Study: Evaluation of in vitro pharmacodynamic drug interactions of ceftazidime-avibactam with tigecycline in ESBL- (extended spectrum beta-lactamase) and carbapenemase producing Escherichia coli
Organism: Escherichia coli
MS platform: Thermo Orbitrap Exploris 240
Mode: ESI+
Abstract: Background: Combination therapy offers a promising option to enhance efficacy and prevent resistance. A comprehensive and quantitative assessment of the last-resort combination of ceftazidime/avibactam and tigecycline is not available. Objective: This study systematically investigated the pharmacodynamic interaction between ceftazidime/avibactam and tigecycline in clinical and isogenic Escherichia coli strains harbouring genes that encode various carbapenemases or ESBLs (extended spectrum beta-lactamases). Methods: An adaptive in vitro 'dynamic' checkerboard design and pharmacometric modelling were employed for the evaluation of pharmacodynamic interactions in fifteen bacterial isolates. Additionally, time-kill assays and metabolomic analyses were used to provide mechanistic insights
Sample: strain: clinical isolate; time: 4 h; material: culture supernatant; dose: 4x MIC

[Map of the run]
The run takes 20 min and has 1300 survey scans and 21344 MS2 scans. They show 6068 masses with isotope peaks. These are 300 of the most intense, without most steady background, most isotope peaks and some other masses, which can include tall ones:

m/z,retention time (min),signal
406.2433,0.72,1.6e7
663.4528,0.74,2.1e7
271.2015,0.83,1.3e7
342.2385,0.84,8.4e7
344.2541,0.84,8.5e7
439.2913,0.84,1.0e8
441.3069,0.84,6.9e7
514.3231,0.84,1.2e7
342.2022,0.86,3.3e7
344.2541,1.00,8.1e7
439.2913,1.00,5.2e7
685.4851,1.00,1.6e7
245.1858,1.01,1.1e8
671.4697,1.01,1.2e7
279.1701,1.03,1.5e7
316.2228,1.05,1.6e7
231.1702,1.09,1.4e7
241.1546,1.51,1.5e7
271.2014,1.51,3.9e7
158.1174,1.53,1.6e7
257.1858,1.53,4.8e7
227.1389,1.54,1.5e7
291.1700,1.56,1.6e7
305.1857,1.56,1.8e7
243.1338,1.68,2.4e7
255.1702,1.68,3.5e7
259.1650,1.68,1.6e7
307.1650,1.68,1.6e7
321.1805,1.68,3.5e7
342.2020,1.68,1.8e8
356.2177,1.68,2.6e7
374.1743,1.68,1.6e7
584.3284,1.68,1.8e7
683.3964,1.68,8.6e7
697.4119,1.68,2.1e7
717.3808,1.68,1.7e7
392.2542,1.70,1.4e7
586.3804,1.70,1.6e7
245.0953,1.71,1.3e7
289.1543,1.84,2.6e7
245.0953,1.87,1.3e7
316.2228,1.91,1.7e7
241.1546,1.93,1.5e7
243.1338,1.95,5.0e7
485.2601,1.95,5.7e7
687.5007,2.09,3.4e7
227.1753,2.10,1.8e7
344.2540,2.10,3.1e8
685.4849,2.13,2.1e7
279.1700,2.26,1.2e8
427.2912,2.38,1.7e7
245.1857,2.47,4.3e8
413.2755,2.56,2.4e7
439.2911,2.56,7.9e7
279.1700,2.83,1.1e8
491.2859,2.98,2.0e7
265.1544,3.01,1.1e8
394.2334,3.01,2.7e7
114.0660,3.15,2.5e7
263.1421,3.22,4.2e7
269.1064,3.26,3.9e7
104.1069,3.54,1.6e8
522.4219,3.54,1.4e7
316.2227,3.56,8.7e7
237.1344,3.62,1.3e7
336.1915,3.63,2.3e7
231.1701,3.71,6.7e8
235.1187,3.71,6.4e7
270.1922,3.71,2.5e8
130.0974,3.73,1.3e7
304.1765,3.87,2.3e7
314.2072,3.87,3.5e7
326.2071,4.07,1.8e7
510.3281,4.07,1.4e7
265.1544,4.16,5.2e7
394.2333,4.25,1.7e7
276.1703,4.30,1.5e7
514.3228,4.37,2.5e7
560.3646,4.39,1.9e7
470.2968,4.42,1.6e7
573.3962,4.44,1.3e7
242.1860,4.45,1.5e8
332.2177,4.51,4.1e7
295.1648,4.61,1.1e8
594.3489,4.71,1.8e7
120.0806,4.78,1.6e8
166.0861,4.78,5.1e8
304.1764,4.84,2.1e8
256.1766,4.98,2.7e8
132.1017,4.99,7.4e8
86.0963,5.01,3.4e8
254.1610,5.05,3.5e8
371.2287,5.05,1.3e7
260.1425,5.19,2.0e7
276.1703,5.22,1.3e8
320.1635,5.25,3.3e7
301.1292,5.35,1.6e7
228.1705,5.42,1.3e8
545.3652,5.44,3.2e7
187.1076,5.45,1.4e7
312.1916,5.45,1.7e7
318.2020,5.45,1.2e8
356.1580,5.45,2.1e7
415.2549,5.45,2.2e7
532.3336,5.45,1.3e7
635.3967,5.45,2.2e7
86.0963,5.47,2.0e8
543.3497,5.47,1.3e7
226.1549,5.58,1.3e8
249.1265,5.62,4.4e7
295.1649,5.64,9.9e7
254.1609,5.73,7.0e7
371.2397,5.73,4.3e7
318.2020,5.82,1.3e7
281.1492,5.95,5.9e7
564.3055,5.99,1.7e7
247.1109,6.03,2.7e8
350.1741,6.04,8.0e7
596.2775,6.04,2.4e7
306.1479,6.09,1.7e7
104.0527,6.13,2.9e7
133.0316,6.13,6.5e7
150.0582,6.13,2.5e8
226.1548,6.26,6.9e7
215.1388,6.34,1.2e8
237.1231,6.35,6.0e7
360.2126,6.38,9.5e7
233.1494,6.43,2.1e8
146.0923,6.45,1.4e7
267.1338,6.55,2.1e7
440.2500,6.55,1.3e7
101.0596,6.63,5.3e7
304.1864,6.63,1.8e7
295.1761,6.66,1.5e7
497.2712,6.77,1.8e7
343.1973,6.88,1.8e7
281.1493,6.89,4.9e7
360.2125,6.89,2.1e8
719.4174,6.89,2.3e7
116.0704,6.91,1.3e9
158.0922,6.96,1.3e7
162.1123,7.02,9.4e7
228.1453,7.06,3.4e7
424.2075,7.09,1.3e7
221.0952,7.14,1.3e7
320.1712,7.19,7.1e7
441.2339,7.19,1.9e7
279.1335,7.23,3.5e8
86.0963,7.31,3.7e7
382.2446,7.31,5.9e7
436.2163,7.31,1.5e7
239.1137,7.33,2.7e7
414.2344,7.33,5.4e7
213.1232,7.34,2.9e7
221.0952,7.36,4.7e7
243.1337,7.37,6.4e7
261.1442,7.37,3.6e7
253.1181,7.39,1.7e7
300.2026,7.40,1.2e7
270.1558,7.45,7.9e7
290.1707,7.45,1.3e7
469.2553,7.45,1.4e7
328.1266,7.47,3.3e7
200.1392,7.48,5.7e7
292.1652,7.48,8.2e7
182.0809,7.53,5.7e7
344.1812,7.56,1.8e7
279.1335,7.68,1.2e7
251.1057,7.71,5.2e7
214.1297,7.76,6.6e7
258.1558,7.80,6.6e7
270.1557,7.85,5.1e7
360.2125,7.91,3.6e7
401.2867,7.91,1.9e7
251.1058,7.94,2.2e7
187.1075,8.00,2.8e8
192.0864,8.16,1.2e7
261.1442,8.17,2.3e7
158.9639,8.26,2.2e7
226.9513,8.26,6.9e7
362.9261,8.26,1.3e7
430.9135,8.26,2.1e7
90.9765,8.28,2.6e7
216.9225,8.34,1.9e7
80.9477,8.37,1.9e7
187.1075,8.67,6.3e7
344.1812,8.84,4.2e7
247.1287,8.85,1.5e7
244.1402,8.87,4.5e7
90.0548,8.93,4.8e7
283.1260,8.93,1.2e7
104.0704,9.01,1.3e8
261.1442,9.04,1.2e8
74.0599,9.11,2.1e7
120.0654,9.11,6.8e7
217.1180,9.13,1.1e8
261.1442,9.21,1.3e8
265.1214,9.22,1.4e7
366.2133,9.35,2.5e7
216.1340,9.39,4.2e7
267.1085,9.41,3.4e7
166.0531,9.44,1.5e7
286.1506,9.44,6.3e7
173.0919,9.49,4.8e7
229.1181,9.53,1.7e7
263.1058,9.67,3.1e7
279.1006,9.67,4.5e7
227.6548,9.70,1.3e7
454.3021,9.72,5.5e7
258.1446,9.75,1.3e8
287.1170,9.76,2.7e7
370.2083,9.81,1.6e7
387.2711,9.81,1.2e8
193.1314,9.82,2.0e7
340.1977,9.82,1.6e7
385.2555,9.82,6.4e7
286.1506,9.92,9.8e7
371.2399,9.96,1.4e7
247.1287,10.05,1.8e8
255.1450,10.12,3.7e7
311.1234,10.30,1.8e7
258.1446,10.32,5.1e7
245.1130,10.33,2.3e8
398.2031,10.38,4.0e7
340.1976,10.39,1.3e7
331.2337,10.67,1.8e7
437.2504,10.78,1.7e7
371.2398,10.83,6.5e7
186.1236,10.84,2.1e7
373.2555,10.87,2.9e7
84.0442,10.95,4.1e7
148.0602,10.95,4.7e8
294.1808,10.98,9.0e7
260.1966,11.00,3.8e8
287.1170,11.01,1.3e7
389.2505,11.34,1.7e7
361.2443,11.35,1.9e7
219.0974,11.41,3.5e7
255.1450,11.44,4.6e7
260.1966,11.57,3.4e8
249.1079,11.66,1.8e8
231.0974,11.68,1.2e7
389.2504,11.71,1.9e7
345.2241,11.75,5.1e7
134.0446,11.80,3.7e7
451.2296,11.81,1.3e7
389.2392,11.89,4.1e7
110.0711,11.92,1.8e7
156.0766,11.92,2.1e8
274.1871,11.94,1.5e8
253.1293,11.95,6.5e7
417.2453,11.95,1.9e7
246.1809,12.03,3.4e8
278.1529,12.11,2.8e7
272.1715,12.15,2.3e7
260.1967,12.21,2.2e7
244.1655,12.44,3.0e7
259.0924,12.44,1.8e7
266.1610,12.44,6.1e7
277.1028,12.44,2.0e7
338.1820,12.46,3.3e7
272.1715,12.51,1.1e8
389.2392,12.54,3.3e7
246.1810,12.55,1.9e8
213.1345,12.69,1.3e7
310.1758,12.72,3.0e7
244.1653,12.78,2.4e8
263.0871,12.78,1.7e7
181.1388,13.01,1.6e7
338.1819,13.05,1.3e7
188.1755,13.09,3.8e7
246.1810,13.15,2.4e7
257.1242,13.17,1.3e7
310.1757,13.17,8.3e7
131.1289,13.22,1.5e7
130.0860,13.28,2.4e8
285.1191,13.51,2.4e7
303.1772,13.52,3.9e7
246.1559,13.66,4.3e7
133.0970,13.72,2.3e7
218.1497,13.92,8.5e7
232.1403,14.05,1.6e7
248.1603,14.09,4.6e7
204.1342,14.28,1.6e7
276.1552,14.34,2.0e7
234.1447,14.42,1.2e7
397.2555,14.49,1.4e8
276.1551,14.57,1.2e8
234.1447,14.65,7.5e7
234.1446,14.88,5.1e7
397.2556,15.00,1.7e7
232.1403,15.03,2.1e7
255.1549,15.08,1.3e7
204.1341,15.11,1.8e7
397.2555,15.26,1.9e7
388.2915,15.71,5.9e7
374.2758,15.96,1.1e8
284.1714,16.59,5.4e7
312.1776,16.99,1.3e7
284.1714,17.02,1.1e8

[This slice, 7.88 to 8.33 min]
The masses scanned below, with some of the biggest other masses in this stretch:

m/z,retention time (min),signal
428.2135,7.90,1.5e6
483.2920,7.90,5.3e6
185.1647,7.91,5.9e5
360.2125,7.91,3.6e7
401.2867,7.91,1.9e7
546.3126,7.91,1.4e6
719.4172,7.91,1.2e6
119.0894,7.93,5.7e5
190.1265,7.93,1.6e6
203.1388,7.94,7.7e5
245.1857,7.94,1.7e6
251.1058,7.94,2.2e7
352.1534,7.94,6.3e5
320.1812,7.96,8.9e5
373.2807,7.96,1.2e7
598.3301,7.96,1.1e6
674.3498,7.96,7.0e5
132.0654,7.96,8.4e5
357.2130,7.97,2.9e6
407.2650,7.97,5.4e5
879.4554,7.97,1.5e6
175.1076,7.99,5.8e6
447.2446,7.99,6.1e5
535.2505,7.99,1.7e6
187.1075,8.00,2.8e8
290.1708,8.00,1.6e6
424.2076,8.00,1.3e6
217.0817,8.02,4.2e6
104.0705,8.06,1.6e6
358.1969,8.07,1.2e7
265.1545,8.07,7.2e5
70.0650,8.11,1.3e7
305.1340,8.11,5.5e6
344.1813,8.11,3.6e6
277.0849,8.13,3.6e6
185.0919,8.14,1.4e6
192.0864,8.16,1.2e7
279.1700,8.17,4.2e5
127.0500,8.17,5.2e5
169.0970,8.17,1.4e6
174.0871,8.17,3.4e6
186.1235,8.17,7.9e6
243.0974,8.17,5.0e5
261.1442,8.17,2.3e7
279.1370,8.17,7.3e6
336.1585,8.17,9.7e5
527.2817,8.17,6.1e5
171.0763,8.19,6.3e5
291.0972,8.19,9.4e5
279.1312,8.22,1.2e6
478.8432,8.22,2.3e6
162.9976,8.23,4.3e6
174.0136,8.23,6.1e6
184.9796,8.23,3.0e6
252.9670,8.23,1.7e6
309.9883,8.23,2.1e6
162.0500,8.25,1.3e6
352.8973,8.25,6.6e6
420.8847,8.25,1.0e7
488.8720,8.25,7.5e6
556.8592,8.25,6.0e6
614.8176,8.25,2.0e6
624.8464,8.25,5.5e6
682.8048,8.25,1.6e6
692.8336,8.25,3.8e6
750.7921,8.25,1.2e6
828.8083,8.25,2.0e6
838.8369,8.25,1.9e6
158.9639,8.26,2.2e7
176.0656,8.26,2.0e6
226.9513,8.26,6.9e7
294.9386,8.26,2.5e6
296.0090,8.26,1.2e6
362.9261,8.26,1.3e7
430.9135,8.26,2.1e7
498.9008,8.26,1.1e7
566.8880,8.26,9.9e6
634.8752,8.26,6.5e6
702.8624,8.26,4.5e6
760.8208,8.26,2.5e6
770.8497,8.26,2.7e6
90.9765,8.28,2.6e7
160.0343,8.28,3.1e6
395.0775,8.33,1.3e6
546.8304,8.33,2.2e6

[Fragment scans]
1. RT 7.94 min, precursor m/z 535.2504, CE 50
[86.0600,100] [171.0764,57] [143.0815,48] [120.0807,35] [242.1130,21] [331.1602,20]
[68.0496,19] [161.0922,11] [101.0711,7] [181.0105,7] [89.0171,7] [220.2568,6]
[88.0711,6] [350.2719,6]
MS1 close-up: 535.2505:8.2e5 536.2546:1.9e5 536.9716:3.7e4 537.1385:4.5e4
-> C24H35N6O8+; most likely C24H34N6O8 as [M+H]+. No structure assigned.
Peak formulas, by exact mass: m/z 331.1602 C13H23N4O6+; m/z 242.1130 C10H16N3O4+; m/z 171.0764 C7H11N2O3+; m/z 161.0922 C6H13N2O3+; m/z 143.0815 C6H11N2O2+; m/z 120.0807 C8H10N+; m/z 101.0711 C4H9N2O+; m/z 86.0600 C4H8NO+; m/z 68.0496 C4H6N+
Possible structures for C24H34N6O8 [M+H]+ (probability): CC(NC(=O)C(C)NC(=O)CNC(=O)C1CC(O)CN1C(=O)C(Cc1ccccc1)NC(=O)CN)C(=O)O (in silico) (0.19); other (0.81)

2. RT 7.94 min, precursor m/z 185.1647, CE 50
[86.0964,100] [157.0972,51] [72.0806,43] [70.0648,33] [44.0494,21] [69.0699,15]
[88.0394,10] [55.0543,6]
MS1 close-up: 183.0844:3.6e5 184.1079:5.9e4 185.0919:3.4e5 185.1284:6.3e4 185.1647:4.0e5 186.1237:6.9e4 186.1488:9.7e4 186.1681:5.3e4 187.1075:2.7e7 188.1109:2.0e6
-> Ion formula C10H21N2O+; adduct and structure open. Likely class: Carboxylic acids and derivatives.
Peak formulas, by exact mass: m/z 86.0964 C5H12N+ (C5H9NO lost); m/z 72.0806 C4H10N+; m/z 70.0648 C4H8N+; m/z 69.0699 C5H9+; m/z 55.0543 C4H7+; m/z 44.0494 C2H6N+

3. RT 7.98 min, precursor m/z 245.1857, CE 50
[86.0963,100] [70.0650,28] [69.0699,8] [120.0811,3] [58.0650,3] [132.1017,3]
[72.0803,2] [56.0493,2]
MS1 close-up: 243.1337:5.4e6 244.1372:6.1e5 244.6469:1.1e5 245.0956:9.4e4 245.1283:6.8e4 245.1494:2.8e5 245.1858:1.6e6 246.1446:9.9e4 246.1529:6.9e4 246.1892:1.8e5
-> Tentatively H-Leu-Ile-OH, CCC(C)C(NC(=O)C(N)CC(C)C)C(=O)O or a related isomer (C12H24N2O3, [M+H]+). Likely class: Carboxylic acids and derivatives.
Peak formulas, by exact mass: m/z 86.0963 C5H12N+; m/z 70.0650 C4H8N+; m/z 69.0699 C5H9+

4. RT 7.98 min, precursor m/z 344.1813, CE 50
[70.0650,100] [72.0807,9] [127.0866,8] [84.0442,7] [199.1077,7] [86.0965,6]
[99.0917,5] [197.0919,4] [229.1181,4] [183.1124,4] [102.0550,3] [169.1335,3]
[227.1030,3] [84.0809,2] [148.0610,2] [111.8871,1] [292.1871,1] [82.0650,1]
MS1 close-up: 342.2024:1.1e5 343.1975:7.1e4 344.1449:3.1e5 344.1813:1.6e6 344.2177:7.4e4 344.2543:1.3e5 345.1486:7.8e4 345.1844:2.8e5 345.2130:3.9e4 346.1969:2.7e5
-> Tentatively Pro-Glu-Val, CC(C)C(NC(=O)C(CCC(=O)O)NC(=O)C1CCCN1)C(=O)O or a related isomer (C15H25N3O6, [M+H]+).
Peak formulas, by exact mass: m/z 199.1077 C9H15N2O3+; m/z 127.0866 C6H11N2O+; m/z 99.0917 C5H11N2+; m/z 86.0965 C5H12N+; m/z 84.0442 C4H6NO+; m/z 72.0807 C4H10N+; m/z 70.0650 C4H8N+

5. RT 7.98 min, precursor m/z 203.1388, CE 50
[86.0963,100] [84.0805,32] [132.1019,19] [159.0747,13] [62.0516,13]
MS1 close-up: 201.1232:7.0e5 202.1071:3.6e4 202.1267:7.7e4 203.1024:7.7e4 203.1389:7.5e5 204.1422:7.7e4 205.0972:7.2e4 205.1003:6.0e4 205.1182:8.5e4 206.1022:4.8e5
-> C9H19N2O3+; most likely C9H18N2O3 as [M+H]+. No structure assigned.
Peak formulas, by exact mass: m/z 132.1019 C6H14NO2+ (C3H5NO lost); m/z 86.0963 C5H12N+; m/z 84.0805 C5H10N+
Possible structures for C9H18N2O3 [M+H]+ (probability): Ala-Ile, CCC(C)C(NC(=O)C(C)N)C(=O)O (0.42); Ala-Leu, CC(C)CC(NC(=O)C(C)N)C(=O)O (0.06); other (0.52)

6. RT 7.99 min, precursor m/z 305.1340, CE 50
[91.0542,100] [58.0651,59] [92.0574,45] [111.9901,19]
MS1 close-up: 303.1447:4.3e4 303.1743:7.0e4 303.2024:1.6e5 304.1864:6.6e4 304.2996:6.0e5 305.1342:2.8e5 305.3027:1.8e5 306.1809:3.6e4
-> C12H21N2O7+; most likely C12H20N2O7 as [M+H]+. No structure assigned. A better scan would help confirm this.
Peak formulas, by exact mass: m/z 111.9901 C3N2O3+•; m/z 91.0542 C7H7+; m/z 58.0651 C3H8N+
Possible structures for C12H20N2O7 [M+H]+ (probability): OCC(O)C(O)Cc1cncc(C(O)C(O)C(O)CO)n1 (0.21); Deoxyfructosazine, OCC(O)C(O)Cc1cnc(C(O)C(O)C(O)CO)cn1 (0.16); OCC(O)CC(O)c1cnc(C(O)C(O)C(O)CO)cn1 (0.04); CC(O)C(O)C(O)c1cnc(C(O)C(O)C(O)CO)cn1 (0.03); other (0.56)

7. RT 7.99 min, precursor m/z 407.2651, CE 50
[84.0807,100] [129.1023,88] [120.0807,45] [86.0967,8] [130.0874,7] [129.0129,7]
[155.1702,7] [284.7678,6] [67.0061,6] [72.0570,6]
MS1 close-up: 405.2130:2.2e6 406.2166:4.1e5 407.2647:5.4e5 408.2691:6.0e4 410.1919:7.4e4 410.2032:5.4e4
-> Tentatively Lys-Phe-Leu, CC(C)CC(NC(=O)C(Cc1ccccc1)NC(=O)C(N)CCCCN)C(=O)O or a related isomer (C21H34N4O4, [M+H]+). Likely class: Polypeptides.
Peak formulas, by exact mass: m/z 129.1023 C6H13N2O+; m/z 120.0807 C8H10N+; m/z 86.0967 C5H12N+; m/z 84.0807 C5H10N+
Possible structures for C21H34N4O4 [M+H]+ (probability): Lys-Phe-Leu, CC(C)CC(NC(=O)C(Cc1ccccc1)NC(=O)C(N)CCCCN)C(=O)O (0.08); Lys-Phe-Ile, CCC(C)C(NC(=O)C(Cc1ccccc1)NC(=O)C(N)CCCCN)C(=O)O (0.05); other (0.87)

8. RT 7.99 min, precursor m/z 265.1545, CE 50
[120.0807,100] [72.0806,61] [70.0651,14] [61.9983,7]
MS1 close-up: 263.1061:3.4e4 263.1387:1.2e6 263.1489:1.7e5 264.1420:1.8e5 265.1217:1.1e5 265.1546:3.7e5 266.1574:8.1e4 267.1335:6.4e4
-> C14H21N2O3+; most likely C14H20N2O3 as [M+H]+. No structure assigned. Likely class: Carboxylic acids and derivatives.
Peak formulas, by exact mass: m/z 120.0807 C8H10N+; m/z 72.0806 C4H10N+; m/z 70.0651 C4H8N+
Possible structures for C14H20N2O3 [M+H]+ (probability): Valylphenylalanine, CC(C)C(N)C(=O)NC(Cc1ccccc1)C(=O)O (0.22); Phenylalanylvaline, CC(C)C(NC(=O)C(N)Cc1ccccc1)C(=O)O (0.05); other (0.73)

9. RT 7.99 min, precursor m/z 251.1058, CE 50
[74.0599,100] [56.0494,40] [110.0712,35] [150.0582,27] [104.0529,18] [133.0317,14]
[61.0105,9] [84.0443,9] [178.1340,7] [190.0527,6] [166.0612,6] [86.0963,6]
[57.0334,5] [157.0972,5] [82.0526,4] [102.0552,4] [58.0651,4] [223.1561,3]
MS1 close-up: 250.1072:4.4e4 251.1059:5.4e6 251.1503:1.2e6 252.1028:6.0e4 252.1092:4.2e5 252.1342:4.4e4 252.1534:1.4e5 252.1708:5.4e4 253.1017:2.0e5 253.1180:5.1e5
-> [M+H]+ of C9H18N2O4S; probably Thr-Met, CSCCC(NC(=O)C(N)C(C)O)C(=O)O or a near isomer.
Peak formulas, by exact mass: m/z 190.0527 C7H12NO3S+ (C2H7NO lost); m/z 157.0972 C7H13N2O2+ (C2H6O2S lost); m/z 150.0582 C5H12NO2S+; m/z 133.0317 C5H9O2S+; m/z 104.0529 C4H10NS+; m/z 86.0963 C5H12N+; m/z 84.0443 C4H6NO+; m/z 74.0599 C3H8NO+; m/z 61.0105 C2H5S+; m/z 57.0334 C3H5O+; m/z 56.0494 C3H6N+

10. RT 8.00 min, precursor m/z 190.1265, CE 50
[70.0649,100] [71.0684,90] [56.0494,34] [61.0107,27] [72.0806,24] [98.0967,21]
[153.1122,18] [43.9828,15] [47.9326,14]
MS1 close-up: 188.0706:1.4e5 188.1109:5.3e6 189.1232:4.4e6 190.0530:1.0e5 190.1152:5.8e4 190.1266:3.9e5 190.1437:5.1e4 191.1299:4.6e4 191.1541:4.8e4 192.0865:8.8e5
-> C9H20NOS+; most likely C9H19NOS as [M+H]+. No structure assigned.
Peak formulas, by exact mass: m/z 98.0967 C6H12N+ (C3H8OS lost); m/z 72.0806 C4H10N+; m/z 70.0649 C4H8N+; m/z 61.0107 C2H5S+; m/z 56.0494 C3H6N+

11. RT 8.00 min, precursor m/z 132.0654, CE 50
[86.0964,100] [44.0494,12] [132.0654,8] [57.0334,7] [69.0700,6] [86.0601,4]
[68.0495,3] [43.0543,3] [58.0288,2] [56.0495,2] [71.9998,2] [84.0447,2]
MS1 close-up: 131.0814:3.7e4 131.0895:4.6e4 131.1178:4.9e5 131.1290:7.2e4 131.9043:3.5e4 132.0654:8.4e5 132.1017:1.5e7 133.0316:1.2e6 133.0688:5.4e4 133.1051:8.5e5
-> Ion formula C5H10NO3+; adduct and structure open. Much of the strong signal is not assigned to this ion. The spectrum may be mixed.

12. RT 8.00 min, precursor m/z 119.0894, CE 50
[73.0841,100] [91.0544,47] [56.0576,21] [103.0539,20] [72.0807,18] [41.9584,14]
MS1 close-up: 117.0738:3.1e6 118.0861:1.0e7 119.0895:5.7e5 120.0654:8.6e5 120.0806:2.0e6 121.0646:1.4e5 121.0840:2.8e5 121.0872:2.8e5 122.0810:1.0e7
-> Losses from the precursor: CH2O2 to 73.0841. No confident formula. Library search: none.

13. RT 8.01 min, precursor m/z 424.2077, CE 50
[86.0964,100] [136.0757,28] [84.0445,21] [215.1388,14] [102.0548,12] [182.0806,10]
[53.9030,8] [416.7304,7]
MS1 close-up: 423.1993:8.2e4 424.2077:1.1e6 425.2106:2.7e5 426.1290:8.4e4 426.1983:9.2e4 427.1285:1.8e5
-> Tentatively Ile-Glu-Tyr, CCC(C)C(N)C(=O)NC(CCC(=O)O)C(=O)NC(Cc1ccc(O)cc1)C(=O)O or a related isomer (C20H29N3O7, [M+H]+). Likely class: Polypeptides.
Peak formulas, by exact mass: m/z 215.1388 C10H19N2O3+; m/z 182.0806 C9H12NO3+; m/z 136.0757 C8H10NO+; m/z 102.0548 C4H8NO2+; m/z 86.0964 C5H12N+; m/z 84.0445 C4H6NO+
Possible structures for C20H29N3O7 [M+H]+ (probability): Ile-Glu-Tyr, CCC(C)C(N)C(=O)NC(CCC(=O)O)C(=O)NC(Cc1ccc(O)cc1)C(=O)O (0.32); Leu-Glu-Tyr, CC(C)CC(N)C(=O)NC(CCC(=O)O)C(=O)NC(Cc1ccc(O)cc1)C(=O)O (0.05); other (0.63)

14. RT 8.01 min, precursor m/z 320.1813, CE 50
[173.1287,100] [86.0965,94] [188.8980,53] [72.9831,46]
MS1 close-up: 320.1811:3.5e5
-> C13H26N3O6+; most likely C13H25N3O6 as [M+H]+. No structure assigned. A better scan would help confirm this.
Peak formulas, by exact mass: m/z 173.1287 C8H17N2O2+; m/z 86.0965 C5H12N+
Possible structures for C13H25N3O6 [M+H]+ (probability): Ser-Leu-Thr, CC(C)CC(NC(=O)C(N)CO)C(=O)NC(C(=O)O)C(C)O (0.12); Ser-Ile-Thr, CCC(C)C(NC(=O)C(N)CO)C(=O)NC(C(=O)O)C(C)O (0.10); other (0.78)

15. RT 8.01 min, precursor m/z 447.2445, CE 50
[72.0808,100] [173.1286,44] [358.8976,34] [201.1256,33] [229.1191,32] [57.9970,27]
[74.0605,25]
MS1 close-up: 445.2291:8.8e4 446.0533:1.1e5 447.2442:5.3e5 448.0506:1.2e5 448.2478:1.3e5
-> C19H35N4O8+; most likely C19H34N4O8 as [M+H]+. No structure assigned. A better scan would help confirm this.
Peak formulas, by exact mass: m/z 229.1191 C10H17N2O4+; m/z 201.1256 C12H15N3+•; m/z 173.1286 C8H17N2O2+; m/z 74.0605 C3H8NO+; m/z 72.0808 C4H10N+

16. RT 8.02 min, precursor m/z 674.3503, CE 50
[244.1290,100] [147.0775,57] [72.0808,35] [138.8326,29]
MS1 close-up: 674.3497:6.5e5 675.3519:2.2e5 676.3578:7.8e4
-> Tentatively CC(N)C(=O)NC(C(=O)N1CCCC1C(=O)NC(Cc1ccc(O)cc1)C(=O)N1CCCC1C(=O)NC(CCC(N)=O)C(=O)O)C(C)C or a related isomer (C32H47N7O9, [M+H]+). A better scan would help confirm this.
Peak formulas, by exact mass: m/z 244.1290 C10H18N3O4+; m/z 72.0808 C4H10N+
Possible structures for C32H47N7O9 [M+H]+ (probability): CC(N)C(=O)NC(C(=O)N1CCCC1C(=O)NC(Cc1ccc(O)cc1)C(=O)N1CCCC1C(=O)NC(CCC(N)=O)C(=O)O)C(C)C (0.27); other (0.73)

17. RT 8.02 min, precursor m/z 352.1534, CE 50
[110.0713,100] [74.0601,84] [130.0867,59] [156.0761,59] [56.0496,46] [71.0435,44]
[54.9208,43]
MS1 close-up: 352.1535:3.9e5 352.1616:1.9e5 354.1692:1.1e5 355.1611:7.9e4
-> C13H26N3O6S+; most likely C13H25N3O6S as [M+H]+. No structure assigned. A better scan would help confirm this.
Peak formulas, by exact mass: m/z 156.0761 C6H10N3O2+; m/z 130.0867 C6H12NO2+; m/z 110.0713 C5H8N3+; m/z 74.0601 C3H8NO+; m/z 56.0496 C3H6N+
Possible structures for C13H25N3O6S [M+H]+ (probability): Thr-Thr-Met, CSCCC(NC(=O)C(NC(=O)C(N)C(C)O)C(C)O)C(=O)O (0.47); other (0.53)

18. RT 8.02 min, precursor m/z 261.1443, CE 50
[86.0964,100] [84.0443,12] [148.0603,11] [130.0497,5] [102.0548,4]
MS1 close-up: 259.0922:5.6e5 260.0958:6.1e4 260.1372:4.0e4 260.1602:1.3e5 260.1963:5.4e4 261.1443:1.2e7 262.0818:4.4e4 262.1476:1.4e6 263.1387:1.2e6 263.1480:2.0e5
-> [M+H]+ of C11H20N2O5; probably Leu-Glu, CC(C)CC(N)C(=O)NC(CCC(=O)O)C(=O)O or a near isomer. Likely class: Carboxylic acids and derivatives.
Peak formulas, by exact mass: m/z 148.0603 C5H10NO4+; m/z 130.0497 C5H8NO3+; m/z 86.0964 C5H12N+; m/z 84.0443 C4H6NO+

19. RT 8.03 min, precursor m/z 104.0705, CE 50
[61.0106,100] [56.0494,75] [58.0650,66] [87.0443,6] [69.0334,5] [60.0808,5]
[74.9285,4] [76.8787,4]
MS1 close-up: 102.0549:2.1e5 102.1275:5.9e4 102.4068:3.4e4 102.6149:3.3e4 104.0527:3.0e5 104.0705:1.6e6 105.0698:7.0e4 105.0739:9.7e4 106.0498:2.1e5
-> C4H10NO2+; most likely C4H9NO2 as [M+H]+. No structure assigned. Likely class: Carboxylic acids and derivatives.
Peak formulas, by exact mass: m/z 87.0443 C4H7O2+ (NH3 lost); m/z 69.0334 C4H5O+ (H2O + NH3 lost); m/z 60.0808 C3H10N+ (CO2 lost); m/z 58.0650 C3H8N+ (CH2O2 lost); m/z 56.0494 C3H6N+ (CH4O2 lost)
Possible structures for C4H9NO2 [M+H]+ (probability): 2-aminobutyric acid, CCC(N)C(=O)O (0.05); N-Ethylglycine, CCNCC(=O)O (0.03); Dimethylglycine, CN(C)CC(=O)O (0.03); other (0.89)

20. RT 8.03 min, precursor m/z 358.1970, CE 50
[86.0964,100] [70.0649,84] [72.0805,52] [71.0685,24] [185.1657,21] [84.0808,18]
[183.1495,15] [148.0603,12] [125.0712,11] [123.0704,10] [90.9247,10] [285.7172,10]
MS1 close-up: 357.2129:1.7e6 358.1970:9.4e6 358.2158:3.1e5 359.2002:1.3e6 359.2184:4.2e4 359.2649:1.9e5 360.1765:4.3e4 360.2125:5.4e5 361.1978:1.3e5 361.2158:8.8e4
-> Tentatively Pro-Glu-Ile, CCC(C)C(NC(=O)C(CCC(=O)O)NC(=O)C1CCCN1)C(=O)O or a related isomer (C16H27N3O6, [M+H]+).
Peak formulas, by exact mass: m/z 185.1657 C10H21N2O+; m/z 183.1495 C10H19N2O+; m/z 148.0603 C5H10NO4+; m/z 125.0712 C6H9N2O+; m/z 86.0964 C5H12N+; m/z 84.0808 C5H10N+; m/z 72.0805 C4H10N+; m/z 70.0649 C4H8N+

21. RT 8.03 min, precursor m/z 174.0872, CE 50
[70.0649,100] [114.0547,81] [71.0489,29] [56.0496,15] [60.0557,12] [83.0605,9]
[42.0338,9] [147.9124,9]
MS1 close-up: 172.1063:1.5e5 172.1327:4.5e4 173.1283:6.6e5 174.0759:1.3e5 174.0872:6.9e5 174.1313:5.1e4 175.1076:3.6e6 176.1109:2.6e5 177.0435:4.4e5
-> Tentatively 2-oxoarginine, N=C(N)NCCCC(=O)C(=O)O (C6H11N3O3, [M+H]+). Likely class: Carboxylic acids and derivatives.
Peak formulas, by exact mass: m/z 114.0547 C5H8NO2+ (CH4N2O lost); m/z 83.0605 C4H7N2+ (C2H5NO3 lost); m/z 71.0489 C4H7O+; m/z 70.0649 C4H8N+; m/z 56.0496 C3H6N+; m/z 42.0338 C2H4N+
Possible structures for C6H11N3O3 [M+H]+ (probability): 2-oxoarginine, N=C(N)NCCCC(=O)C(=O)O (0.68); other (0.32)

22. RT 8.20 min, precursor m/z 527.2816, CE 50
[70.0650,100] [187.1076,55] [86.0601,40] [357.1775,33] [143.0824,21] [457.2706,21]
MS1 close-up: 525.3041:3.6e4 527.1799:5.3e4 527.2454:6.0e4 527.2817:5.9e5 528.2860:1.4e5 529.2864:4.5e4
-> C23H39N6O8+; most likely C23H38N6O8 as [M+H]+. No structure assigned. A better scan would help confirm this.
Peak formulas, by exact mass: m/z 357.1775 C15H25N4O6+; m/z 187.1076 C8H15N2O3+; m/z 86.0601 C4H8NO+; m/z 70.0650 C4H8N+

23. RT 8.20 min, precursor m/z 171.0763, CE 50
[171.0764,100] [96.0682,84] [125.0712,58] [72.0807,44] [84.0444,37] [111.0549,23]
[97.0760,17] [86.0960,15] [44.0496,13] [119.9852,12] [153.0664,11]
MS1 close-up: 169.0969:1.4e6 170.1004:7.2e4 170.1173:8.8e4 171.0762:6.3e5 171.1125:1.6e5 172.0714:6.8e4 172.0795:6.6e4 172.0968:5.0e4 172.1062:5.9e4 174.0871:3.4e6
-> Ion formula C7H11N2O3+; adduct and structure open.
Peak formulas, by exact mass: m/z 171.0764 C7H11N2O3+ (precursor); m/z 153.0664 C7H9N2O2+ (H2O lost); m/z 125.0712 C6H9N2O+ (CH2O2 lost); m/z 111.0549 C5H7N2O+ (C2H4O2 lost); m/z 97.0760 C5H9N2+ (C2H2O3 lost); m/z 84.0444 C4H6NO+ (C3H5NO2 lost); m/z 72.0807 C4H10N+ (C3HNO3 lost); m/z 44.0496 C2H6N+

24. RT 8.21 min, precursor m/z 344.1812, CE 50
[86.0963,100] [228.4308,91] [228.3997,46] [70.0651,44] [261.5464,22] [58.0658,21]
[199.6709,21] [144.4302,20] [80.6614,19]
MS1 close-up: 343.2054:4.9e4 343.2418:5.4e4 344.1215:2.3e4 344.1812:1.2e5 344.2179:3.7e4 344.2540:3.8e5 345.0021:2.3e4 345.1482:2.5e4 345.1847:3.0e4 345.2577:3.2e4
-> Best ion formula, uncertain: C15H26N3O6+. Much of the strong signal is not assigned to this ion. The spectrum may be mixed.

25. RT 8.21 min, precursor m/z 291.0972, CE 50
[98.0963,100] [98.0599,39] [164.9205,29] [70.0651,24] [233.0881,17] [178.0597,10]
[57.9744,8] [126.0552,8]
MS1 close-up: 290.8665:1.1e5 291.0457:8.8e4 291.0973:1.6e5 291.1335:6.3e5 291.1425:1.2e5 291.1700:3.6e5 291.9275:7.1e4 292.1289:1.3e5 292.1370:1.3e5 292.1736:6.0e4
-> Ion formula C14H15N2O5+; adduct and structure open. A better scan would help confirm this. The spectrum may be mixed.

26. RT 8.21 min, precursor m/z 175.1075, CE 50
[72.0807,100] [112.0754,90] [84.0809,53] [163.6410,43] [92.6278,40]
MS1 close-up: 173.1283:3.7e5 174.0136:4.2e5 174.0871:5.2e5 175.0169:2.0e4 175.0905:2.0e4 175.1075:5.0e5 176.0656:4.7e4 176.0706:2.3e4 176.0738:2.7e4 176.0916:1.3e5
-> C7H15N2O3+; most likely C7H14N2O3 as [M+H]+. No structure assigned. Likely class: Carboxylic acids and derivatives.
Peak formulas, by exact mass: m/z 112.0754 C6H10NO+ (CH5NO2 lost); m/z 84.0809 C5H10N+ (C2H5NO3 lost); m/z 72.0807 C4H10N+

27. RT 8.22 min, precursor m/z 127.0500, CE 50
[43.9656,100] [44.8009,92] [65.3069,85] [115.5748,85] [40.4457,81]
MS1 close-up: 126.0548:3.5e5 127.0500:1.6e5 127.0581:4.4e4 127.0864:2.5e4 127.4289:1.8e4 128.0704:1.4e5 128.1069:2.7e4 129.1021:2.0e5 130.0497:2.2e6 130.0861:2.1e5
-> Ion formula C5H7N2O2+; adduct and structure open. A better scan would help confirm this. Much of the strong signal is not assigned to this ion.

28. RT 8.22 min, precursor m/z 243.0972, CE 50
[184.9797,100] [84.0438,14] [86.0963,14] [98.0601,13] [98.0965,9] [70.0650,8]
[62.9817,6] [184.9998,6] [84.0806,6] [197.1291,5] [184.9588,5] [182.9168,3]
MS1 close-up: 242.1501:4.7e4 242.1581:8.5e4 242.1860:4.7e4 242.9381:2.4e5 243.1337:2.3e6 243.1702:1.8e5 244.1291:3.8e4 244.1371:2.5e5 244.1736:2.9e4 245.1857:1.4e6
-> Low-mass fragments fit 98.0965 C6H12N+, 98.0601 C5H8NO+, 86.0963 C5H12N+, 84.0806 C5H10N+, 70.0650 C4H8N+. No confident formula. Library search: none. The spectrum may be mixed.

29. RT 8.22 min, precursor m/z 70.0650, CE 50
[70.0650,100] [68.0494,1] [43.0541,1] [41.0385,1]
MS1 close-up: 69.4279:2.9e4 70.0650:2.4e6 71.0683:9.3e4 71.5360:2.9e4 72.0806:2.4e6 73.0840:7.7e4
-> Ion formula C4H8N+; adduct and structure open. May be an in-source fragment.
Peak formulas, by exact mass: m/z 70.0650 C4H8N+ (precursor); m/z 43.0541 C3H7+ (HCN lost); m/z 41.0385 C3H5+ (CH3N lost)

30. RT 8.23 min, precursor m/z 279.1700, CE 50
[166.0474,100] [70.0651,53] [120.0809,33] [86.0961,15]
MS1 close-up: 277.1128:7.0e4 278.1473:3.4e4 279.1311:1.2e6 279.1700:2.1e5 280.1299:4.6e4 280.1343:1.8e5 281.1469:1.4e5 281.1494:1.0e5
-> C15H23N2O3+; most likely C15H22N2O3 as [M+H]+. No structure assigned. Likely class: Carboxylic acids and derivatives. The spectrum may be mixed.
Peak formulas, by exact mass: m/z 120.0809 C8H10N+; m/z 86.0961 C5H12N+; m/z 70.0651 C4H8N+
Possible structures for C15H22N2O3 [M+H]+ (probability): H-Leu-Phe-OH, CC(C)CC(N)C(=O)NC(Cc1ccccc1)C(=O)O (0.06); H-Ile-Phe, CCC(C)C(N)C(=O)NC(Cc1ccccc1)C(=O)O (0.04); other (0.90)

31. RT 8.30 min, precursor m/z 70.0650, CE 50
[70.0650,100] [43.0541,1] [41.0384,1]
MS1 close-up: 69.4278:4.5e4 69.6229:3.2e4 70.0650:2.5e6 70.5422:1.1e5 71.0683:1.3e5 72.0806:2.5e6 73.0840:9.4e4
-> Ion formula C4H8N+; adduct and structure open.
Peak formulas, by exact mass: m/z 70.0650 C4H8N+ (precursor); m/z 43.0541 C3H7+ (HCN lost); m/z 41.0384 C3H5+ (CH3N lost)

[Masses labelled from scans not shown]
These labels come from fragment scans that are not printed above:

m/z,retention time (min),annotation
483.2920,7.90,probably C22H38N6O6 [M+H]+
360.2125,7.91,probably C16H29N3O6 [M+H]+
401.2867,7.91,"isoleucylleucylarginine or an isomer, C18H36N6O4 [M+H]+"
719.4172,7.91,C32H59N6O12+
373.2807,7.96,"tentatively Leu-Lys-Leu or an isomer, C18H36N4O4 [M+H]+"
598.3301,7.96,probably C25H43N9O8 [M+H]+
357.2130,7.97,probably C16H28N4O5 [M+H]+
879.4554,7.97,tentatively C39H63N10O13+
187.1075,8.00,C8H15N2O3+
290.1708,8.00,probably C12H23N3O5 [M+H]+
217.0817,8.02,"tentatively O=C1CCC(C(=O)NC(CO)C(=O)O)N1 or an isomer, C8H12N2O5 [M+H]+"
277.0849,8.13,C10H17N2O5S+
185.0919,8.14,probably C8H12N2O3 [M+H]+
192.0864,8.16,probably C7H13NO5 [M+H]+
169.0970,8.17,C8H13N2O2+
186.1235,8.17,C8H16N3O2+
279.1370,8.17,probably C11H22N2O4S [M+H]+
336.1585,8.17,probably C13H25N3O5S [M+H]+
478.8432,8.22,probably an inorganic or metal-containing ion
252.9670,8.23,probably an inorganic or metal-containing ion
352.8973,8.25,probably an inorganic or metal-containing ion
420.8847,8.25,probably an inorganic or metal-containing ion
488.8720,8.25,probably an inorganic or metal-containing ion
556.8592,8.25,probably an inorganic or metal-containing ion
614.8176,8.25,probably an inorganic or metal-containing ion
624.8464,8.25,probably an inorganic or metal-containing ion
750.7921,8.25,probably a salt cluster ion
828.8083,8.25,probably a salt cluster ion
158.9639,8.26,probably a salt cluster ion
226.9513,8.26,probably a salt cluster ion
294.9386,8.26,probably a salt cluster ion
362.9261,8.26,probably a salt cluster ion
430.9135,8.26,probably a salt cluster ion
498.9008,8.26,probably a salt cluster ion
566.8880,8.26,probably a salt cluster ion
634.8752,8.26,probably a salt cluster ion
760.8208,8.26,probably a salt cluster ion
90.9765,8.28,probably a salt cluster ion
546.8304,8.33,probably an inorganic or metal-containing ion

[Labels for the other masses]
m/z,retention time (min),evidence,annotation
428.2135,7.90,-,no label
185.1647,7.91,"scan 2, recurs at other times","C10H21N2O+ (perhaps background, or a peak's tail)"
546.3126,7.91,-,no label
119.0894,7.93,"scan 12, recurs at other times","no label (perhaps background, or a peak's tail)"
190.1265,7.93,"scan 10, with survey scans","probably an isotope peak of 189.1232, and not the ion that its scan alone suggests"
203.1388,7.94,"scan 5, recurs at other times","probably C9H18N2O3 [M+H]+ (perhaps background, or a peak's tail)"
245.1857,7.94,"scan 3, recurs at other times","tentatively H-Leu-Ile-OH or an isomer, C12H24N2O3 [M+H]+ (perhaps background, or a peak's tail)"
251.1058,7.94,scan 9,"likely Thr-Met or an isomer, C9H18N2O4S [M+H]+"
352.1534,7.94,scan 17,probably C13H25N3O6S [M+H]+
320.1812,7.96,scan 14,probably C13H25N3O6 [M+H]+
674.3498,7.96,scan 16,"tentatively CC(N)C(=O)NC(C(=O)N1CCCC1C(=O)NC(Cc1ccc(O)cc1)C(=O)N1CCCC1C(=O)NC(CCC(N)=O)C(=O)O)C(C)C or an isomer, C32H47N7O9 [M+H]+"
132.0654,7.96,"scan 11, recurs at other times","probably C5H10NO3+ (the spectrum may be mixed) (perhaps background, or a peak's tail)"
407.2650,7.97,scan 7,"tentatively Lys-Phe-Leu or an isomer, C21H34N4O4 [M+H]+"
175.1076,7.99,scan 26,probably C7H14N2O3 [M+H]+
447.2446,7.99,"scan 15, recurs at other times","probably C19H34N4O8 [M+H]+ (perhaps background, or a peak's tail)"
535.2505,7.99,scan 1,probably C24H34N6O8 [M+H]+
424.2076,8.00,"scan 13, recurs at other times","tentatively Ile-Glu-Tyr or an isomer, C20H29N3O7 [M+H]+ (perhaps background, or a peak's tail)"
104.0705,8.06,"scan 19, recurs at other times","probably C4H9NO2 [M+H]+ (perhaps background, or a peak's tail)"
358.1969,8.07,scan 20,"tentatively Pro-Glu-Ile or an isomer, C16H27N3O6 [M+H]+"
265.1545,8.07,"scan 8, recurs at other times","probably C14H20N2O3 [M+H]+ (perhaps background, or a peak's tail)"
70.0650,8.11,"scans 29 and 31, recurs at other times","C4H8N+ (perhaps background, or a peak's tail)"
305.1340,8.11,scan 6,probably C12H20N2O7 [M+H]+
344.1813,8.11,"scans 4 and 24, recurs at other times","tentatively Pro-Glu-Val or an isomer, C15H25N3O6 [M+H]+ (perhaps background, or a peak's tail)"
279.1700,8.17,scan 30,probably C15H22N2O3 [M+H]+ (the spectrum may be mixed)
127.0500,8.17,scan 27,probably C5H7N2O2+ (the spectrum may be mixed)
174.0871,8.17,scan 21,"tentatively 2-oxoarginine, C6H11N3O3 [M+H]+"
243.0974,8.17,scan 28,no label
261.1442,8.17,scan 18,"likely Leu-Glu or an isomer, C11H20N2O5 [M+H]+"
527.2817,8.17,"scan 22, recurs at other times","probably C23H38N6O8 [M+H]+ (perhaps background, or a peak's tail)"
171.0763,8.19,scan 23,C7H11N2O3+
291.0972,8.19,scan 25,probably C14H15N2O5+ (the spectrum may be mixed)
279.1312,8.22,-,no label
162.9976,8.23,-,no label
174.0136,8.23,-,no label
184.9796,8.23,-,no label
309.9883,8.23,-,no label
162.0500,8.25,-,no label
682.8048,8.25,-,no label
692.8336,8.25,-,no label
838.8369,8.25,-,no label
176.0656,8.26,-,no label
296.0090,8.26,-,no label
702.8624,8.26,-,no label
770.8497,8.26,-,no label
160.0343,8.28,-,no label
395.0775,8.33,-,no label